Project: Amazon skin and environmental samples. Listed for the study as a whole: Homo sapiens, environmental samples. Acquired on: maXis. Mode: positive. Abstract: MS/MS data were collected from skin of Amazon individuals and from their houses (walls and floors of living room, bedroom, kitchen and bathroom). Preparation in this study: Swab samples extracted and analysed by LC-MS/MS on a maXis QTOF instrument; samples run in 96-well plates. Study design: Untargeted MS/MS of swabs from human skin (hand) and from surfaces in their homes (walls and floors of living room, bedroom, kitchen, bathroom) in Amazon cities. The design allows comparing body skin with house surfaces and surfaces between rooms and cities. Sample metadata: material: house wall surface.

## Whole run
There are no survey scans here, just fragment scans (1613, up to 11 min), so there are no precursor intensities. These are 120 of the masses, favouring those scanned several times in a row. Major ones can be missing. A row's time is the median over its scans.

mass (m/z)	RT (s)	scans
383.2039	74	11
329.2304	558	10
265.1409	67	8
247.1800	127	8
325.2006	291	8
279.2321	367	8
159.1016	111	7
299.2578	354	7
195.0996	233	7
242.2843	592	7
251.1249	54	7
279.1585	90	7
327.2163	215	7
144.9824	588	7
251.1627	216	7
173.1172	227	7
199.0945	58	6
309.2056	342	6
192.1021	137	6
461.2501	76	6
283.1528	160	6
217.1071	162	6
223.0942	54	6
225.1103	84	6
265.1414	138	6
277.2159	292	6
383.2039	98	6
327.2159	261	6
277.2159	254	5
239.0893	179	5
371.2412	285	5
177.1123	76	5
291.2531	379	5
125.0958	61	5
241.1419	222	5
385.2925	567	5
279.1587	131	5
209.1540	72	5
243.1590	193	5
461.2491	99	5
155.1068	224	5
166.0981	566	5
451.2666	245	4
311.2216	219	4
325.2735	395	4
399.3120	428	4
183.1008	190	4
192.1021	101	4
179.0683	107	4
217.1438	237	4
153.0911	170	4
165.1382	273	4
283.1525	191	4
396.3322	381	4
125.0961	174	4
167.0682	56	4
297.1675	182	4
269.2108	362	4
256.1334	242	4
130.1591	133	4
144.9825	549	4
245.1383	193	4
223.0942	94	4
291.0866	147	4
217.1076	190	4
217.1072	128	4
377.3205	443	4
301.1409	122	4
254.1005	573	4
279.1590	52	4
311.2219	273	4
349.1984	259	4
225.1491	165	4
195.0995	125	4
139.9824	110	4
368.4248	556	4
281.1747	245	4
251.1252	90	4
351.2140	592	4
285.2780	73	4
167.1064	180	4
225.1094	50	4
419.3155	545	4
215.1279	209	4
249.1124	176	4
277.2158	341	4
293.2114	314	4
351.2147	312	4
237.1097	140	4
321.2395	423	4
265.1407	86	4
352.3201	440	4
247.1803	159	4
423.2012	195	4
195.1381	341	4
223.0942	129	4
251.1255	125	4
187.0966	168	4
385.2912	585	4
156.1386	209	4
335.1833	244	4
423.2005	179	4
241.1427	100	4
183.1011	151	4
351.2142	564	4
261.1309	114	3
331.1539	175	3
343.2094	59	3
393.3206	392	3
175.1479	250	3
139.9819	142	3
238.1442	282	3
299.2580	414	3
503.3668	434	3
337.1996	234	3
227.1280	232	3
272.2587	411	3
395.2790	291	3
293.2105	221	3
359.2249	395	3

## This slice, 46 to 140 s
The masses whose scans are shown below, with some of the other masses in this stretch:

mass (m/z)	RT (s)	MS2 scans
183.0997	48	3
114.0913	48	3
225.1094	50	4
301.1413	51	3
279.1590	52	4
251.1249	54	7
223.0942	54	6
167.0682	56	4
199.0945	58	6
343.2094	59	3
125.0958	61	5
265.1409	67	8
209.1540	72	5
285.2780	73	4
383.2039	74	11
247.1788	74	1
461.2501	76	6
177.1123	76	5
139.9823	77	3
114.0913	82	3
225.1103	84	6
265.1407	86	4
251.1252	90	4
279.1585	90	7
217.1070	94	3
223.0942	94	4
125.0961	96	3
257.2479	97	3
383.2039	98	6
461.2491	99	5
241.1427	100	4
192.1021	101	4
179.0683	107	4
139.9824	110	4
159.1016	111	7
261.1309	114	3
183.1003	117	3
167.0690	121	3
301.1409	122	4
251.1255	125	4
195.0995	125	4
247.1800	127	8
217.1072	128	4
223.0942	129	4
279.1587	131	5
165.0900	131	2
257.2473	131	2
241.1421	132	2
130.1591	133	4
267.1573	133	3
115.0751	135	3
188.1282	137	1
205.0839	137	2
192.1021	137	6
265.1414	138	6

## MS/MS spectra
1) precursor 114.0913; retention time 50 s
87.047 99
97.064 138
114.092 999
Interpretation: Ion formula C6H12NO+; adduct and structure open. Estimated probability 0.91.
Peaks:
  97.064: C6H9O+ loss of NH3
  114.092: C6H12NO+ precursor

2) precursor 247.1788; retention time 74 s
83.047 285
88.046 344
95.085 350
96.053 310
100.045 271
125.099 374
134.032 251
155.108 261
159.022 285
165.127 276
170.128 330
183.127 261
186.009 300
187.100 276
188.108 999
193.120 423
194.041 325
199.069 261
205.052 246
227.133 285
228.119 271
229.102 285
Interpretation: Fragments with one fitting formula: 95.085 C7H11+. No formula scored well. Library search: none.

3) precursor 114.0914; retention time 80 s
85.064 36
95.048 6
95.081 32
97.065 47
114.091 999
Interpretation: Ion formula C6H12NO+; adduct and structure open. Estimated probability 0.99.
Peaks:
  85.064: C5H9O+ loss of CH3N
  97.065: C6H9O+ loss of NH3
  114.091: C6H12NO+ precursor

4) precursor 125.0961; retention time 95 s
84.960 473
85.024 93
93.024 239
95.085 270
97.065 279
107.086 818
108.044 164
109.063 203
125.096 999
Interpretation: Ion formula C8H13O+; adduct and structure open. Estimated probability 0.96. Class: Organooxygen compounds.
Ranked candidates for C8H12O [M+H]+:
  1-(5-methylcyclopenten-1-yl)ethanone, CC(=O)C1=CCCC1C (9%)
  6-Methyl-3,5-heptadien-2-one, CC(=O)C=CC=C(C)C (7%)
  Trans, trans-3,5-Octadien-2-one, CCC=CC=CC(C)=O (4%)
  none of these (80%)
Peaks:
  95.085: C7H11+ loss of CH2O
  97.065: C6H9O+ loss of C2H4
  107.086: C8H11+ loss of H2O
  125.096: C8H13O+ precursor

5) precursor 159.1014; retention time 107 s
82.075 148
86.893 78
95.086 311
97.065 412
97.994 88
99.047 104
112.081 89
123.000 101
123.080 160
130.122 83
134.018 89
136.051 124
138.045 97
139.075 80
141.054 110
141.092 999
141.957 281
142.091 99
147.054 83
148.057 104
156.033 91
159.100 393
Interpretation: Ion formula C8H15O3+; adduct and structure open. Estimated probability 0.99.
Peaks:
  95.086: C7H11+ loss of CH2O2 + H2O
  97.065: C6H9O+ loss of C2H6O2
  123.080: C8H11O+ loss of 2 H2O
  141.092: C8H13O2+ loss of H2O
  159.100: C8H15O3+ precursor

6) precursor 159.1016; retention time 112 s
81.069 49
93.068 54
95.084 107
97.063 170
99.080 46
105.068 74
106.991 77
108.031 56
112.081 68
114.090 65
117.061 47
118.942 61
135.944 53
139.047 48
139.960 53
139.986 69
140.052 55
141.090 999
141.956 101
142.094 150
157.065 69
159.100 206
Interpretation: Ion formula C8H15O3+; adduct and structure open. Estimated probability 0.98.
Peaks:
  81.069: C6H9+ loss of C2H6O3
  99.080: C6H11O+ loss of C2H4O2
  141.090: C8H13O2+ loss of H2O
  159.100: C8H15O3+ precursor

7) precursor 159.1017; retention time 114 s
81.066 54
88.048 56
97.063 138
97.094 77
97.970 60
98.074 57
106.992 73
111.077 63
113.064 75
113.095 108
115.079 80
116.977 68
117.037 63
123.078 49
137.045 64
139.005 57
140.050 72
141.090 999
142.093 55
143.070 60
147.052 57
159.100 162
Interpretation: Likely formula C8H14O3 ([M+H]+, ion C8H15O3+). Estimated probability 0.92.
Ranked candidates for C8H14O3 [M+H]+:
  7-keto-n-caprylic acid, CC(=O)CCCCCC(=O)O (20%)
  none of these (80%)
Peaks:
  113.095: C7H13O+ loss of CH2O2
  141.090: C8H13O2+ loss of H2O
  143.070: C7H11O3+ loss of CH4
  159.100: C8H15O3+ precursor

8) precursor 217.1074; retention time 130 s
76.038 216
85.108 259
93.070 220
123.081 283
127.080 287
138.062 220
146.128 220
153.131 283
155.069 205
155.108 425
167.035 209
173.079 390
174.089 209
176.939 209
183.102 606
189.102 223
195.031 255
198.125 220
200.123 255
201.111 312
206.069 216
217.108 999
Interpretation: Best ion formula, uncertain: C10H17O5+. Much of the strong signal is not assigned to this ion.

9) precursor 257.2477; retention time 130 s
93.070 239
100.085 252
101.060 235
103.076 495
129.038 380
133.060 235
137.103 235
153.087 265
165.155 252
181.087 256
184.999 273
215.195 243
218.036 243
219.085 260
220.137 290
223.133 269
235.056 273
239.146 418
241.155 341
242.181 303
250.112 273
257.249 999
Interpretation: Best ion formula, uncertain: C16H33O2+. Much of the strong signal is not assigned to this ion.

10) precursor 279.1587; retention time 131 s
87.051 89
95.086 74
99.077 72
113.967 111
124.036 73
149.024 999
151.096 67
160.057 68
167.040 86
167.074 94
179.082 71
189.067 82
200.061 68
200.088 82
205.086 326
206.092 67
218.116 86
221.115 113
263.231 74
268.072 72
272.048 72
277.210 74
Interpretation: [M+H]+ of C16H22O4; a weak lead is Dibutyl phthalate, CCCCOC(=O)c1ccccc1C(=O)OCCCC or something close to it. Estimated probability 0.65. Class: Benzene and substituted derivatives.
Ranked candidates for C16H22O4 [M+H]+:
  Dibutyl phthalate, CCCCOC(=O)c1ccccc1C(=O)OCCCC (24%)
  Butyl isobutyl phthalate, CCCCOC(=O)c1ccccc1C(=O)OCC(C)C (9%)
  none of these (67%)
Peaks:
  95.086: C7H11+
  149.024: C8H5O3+
  151.096: C6H15O4+
  205.086: C12H13O3+ loss of C4H10O

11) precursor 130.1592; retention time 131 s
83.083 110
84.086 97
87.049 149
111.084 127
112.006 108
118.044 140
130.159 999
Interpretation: Best ion formula, uncertain: C8H20N+.

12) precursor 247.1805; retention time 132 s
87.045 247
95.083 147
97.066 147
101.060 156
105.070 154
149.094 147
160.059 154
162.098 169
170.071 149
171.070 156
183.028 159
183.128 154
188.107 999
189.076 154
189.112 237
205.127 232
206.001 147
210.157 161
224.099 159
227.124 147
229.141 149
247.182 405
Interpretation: Losses from the precursor: C3H9N to 188.107. Fragments with one fitting formula: 105.070 C8H9+. No formula scored well. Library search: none.

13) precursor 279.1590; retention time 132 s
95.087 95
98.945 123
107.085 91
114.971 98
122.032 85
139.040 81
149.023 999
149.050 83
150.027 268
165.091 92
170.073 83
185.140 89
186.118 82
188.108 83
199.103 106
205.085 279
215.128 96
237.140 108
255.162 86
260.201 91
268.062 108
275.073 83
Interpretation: [M+H]+ of C16H22O4; a weak lead is Dibutyl phthalate, CCCCOC(=O)c1ccccc1C(=O)OCCCC or something close to it. Estimated probability 0.52. Class: Benzene and substituted derivatives.
Ranked candidates for C16H22O4 [M+H]+:
  Dibutyl phthalate, CCCCOC(=O)c1ccccc1C(=O)OCCCC (24%)
  Butyl isobutyl phthalate, CCCCOC(=O)c1ccccc1C(=O)OCC(C)C (4%)
  none of these (72%)
Peaks:
  107.085: C8H11+
  139.040: C7H7O3+
  149.023: C8H5O3+
  165.091: C10H13O2+
  205.085: C12H13O3+ loss of C4H10O
  215.128: C11H19O4+ loss of C5H4

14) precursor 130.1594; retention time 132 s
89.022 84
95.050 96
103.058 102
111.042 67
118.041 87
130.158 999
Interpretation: Best ion formula, uncertain: C8H20N+.

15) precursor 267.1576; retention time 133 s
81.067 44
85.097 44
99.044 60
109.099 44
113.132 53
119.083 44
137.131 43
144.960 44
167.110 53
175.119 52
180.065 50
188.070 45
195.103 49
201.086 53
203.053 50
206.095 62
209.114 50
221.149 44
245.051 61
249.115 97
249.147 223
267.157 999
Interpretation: Best ion formula, uncertain: C15H23O4+. A better scan would help confirm this.

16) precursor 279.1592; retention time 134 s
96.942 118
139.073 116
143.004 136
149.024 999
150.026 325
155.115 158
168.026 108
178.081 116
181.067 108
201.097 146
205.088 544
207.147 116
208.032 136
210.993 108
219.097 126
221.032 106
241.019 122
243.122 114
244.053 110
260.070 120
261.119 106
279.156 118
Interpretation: [M+H]+ of C16H22O4; a weak lead is Dibutyl phthalate, CCCCOC(=O)c1ccccc1C(=O)OCCCC or something close to it. Much of the strong signal is not assigned to this ion.

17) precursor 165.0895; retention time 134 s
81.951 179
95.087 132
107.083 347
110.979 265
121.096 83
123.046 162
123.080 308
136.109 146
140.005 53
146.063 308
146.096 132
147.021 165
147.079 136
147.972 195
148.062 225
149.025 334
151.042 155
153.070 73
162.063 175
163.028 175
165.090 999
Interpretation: Losses from the precursor: NH3 to 148.062, H2O to 147.079. No formula scored well. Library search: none.

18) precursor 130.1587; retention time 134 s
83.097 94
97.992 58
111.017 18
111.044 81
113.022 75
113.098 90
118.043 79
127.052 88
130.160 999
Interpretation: Best ion formula, uncertain: C8H20N+. A better scan would help confirm this.

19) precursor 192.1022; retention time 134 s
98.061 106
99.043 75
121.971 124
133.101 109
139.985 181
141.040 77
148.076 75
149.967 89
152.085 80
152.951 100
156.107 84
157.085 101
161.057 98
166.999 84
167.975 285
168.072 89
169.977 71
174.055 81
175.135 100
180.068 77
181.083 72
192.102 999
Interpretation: Best ion formula, uncertain: C11H14NO2+.

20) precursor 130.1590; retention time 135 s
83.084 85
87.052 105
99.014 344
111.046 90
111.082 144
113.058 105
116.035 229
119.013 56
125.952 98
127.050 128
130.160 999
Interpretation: Best ion formula, uncertain: C8H20N+.

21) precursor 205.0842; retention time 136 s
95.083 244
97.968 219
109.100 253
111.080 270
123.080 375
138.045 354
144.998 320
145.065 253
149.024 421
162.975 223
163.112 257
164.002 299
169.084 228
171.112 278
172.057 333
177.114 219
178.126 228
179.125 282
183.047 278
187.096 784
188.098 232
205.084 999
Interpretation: Best ion formula, uncertain: C10H14NaO3+. A better scan would help confirm this. Much of the strong signal is not assigned to this ion.

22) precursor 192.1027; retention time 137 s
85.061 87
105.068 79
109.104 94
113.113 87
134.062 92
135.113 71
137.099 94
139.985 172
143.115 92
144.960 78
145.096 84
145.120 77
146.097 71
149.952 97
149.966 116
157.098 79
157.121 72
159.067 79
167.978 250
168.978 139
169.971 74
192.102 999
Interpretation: Best ion formula, uncertain: C11H14NO2+.

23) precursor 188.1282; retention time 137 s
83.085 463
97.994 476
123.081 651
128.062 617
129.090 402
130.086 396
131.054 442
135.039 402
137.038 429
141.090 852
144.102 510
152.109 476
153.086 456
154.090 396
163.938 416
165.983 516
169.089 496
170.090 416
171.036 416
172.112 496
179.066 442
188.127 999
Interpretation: Likely formula C9H17NO3 ([M+H]+, ion C9H18NO3+). Much of the strong signal is not assigned to this ion.

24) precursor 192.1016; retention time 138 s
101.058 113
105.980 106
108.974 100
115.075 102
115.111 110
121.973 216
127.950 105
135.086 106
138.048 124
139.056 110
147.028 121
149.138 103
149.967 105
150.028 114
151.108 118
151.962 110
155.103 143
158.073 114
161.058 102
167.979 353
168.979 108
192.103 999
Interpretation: Best ion formula, uncertain: C11H14NO2+. Much of the strong signal is not assigned to this ion.

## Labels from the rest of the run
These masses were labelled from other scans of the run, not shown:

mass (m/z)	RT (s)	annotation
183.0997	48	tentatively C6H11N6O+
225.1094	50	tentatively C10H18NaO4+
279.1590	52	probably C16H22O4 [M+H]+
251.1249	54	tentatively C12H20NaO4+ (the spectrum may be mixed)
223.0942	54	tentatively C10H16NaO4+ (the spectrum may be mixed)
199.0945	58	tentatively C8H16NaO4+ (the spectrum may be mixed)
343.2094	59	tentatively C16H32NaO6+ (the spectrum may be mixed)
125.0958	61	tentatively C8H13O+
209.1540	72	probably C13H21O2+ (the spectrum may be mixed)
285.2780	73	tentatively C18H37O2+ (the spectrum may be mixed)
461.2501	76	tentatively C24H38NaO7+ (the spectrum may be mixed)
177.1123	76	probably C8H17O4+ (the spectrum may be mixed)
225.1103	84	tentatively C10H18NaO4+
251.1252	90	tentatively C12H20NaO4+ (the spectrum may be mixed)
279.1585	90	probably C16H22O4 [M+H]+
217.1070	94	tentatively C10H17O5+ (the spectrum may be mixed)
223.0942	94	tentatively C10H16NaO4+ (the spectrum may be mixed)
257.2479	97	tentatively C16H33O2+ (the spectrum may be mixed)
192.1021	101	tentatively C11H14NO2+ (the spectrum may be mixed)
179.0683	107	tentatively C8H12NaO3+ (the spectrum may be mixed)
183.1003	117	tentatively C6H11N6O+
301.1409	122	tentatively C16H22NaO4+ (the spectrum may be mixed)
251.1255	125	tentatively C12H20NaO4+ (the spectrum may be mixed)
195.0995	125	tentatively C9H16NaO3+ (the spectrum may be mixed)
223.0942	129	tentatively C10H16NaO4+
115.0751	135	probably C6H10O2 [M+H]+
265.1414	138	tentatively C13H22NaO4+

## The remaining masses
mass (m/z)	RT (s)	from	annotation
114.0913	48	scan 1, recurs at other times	C6H12NO+ (perhaps background, or a peak's tail)
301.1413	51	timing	probably [M+Na]+ of the molecule that gives 279.1590 (C16H22O4)
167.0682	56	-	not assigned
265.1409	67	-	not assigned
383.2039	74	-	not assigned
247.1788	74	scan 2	not assigned
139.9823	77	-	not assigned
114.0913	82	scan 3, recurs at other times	C6H12NO+ (perhaps background, or a peak's tail)
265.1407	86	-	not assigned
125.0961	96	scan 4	C8H13O+
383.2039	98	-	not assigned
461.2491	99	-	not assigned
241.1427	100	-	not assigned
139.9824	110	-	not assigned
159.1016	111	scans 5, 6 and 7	probably C8H14O3 [M+H]+
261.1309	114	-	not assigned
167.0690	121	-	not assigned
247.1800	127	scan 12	not assigned
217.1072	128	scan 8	tentatively C10H17O5+ (the spectrum may be mixed)
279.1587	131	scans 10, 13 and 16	tentatively Dibutyl phthalate or an isomer, C16H22O4 [M+H]+, usually a lab contaminant
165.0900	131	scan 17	not assigned
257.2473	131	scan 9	tentatively C16H33O2+ (the spectrum may be mixed)
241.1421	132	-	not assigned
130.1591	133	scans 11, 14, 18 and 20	tentatively C8H20N+
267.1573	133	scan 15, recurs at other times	tentatively C15H23O4+ (perhaps background, or a peak's tail)
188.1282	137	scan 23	probably C9H17NO3 [M+H]+ (the spectrum may be mixed)
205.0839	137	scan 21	tentatively C10H14NaO3+ (the spectrum may be mixed)
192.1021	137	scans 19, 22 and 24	tentatively C11H14NO2+

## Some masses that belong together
- At 52 s, 2 masses probably come from one molecule, C16H22O4: 279.1590 [M+H]+ and 301.1413 [M+Na]+.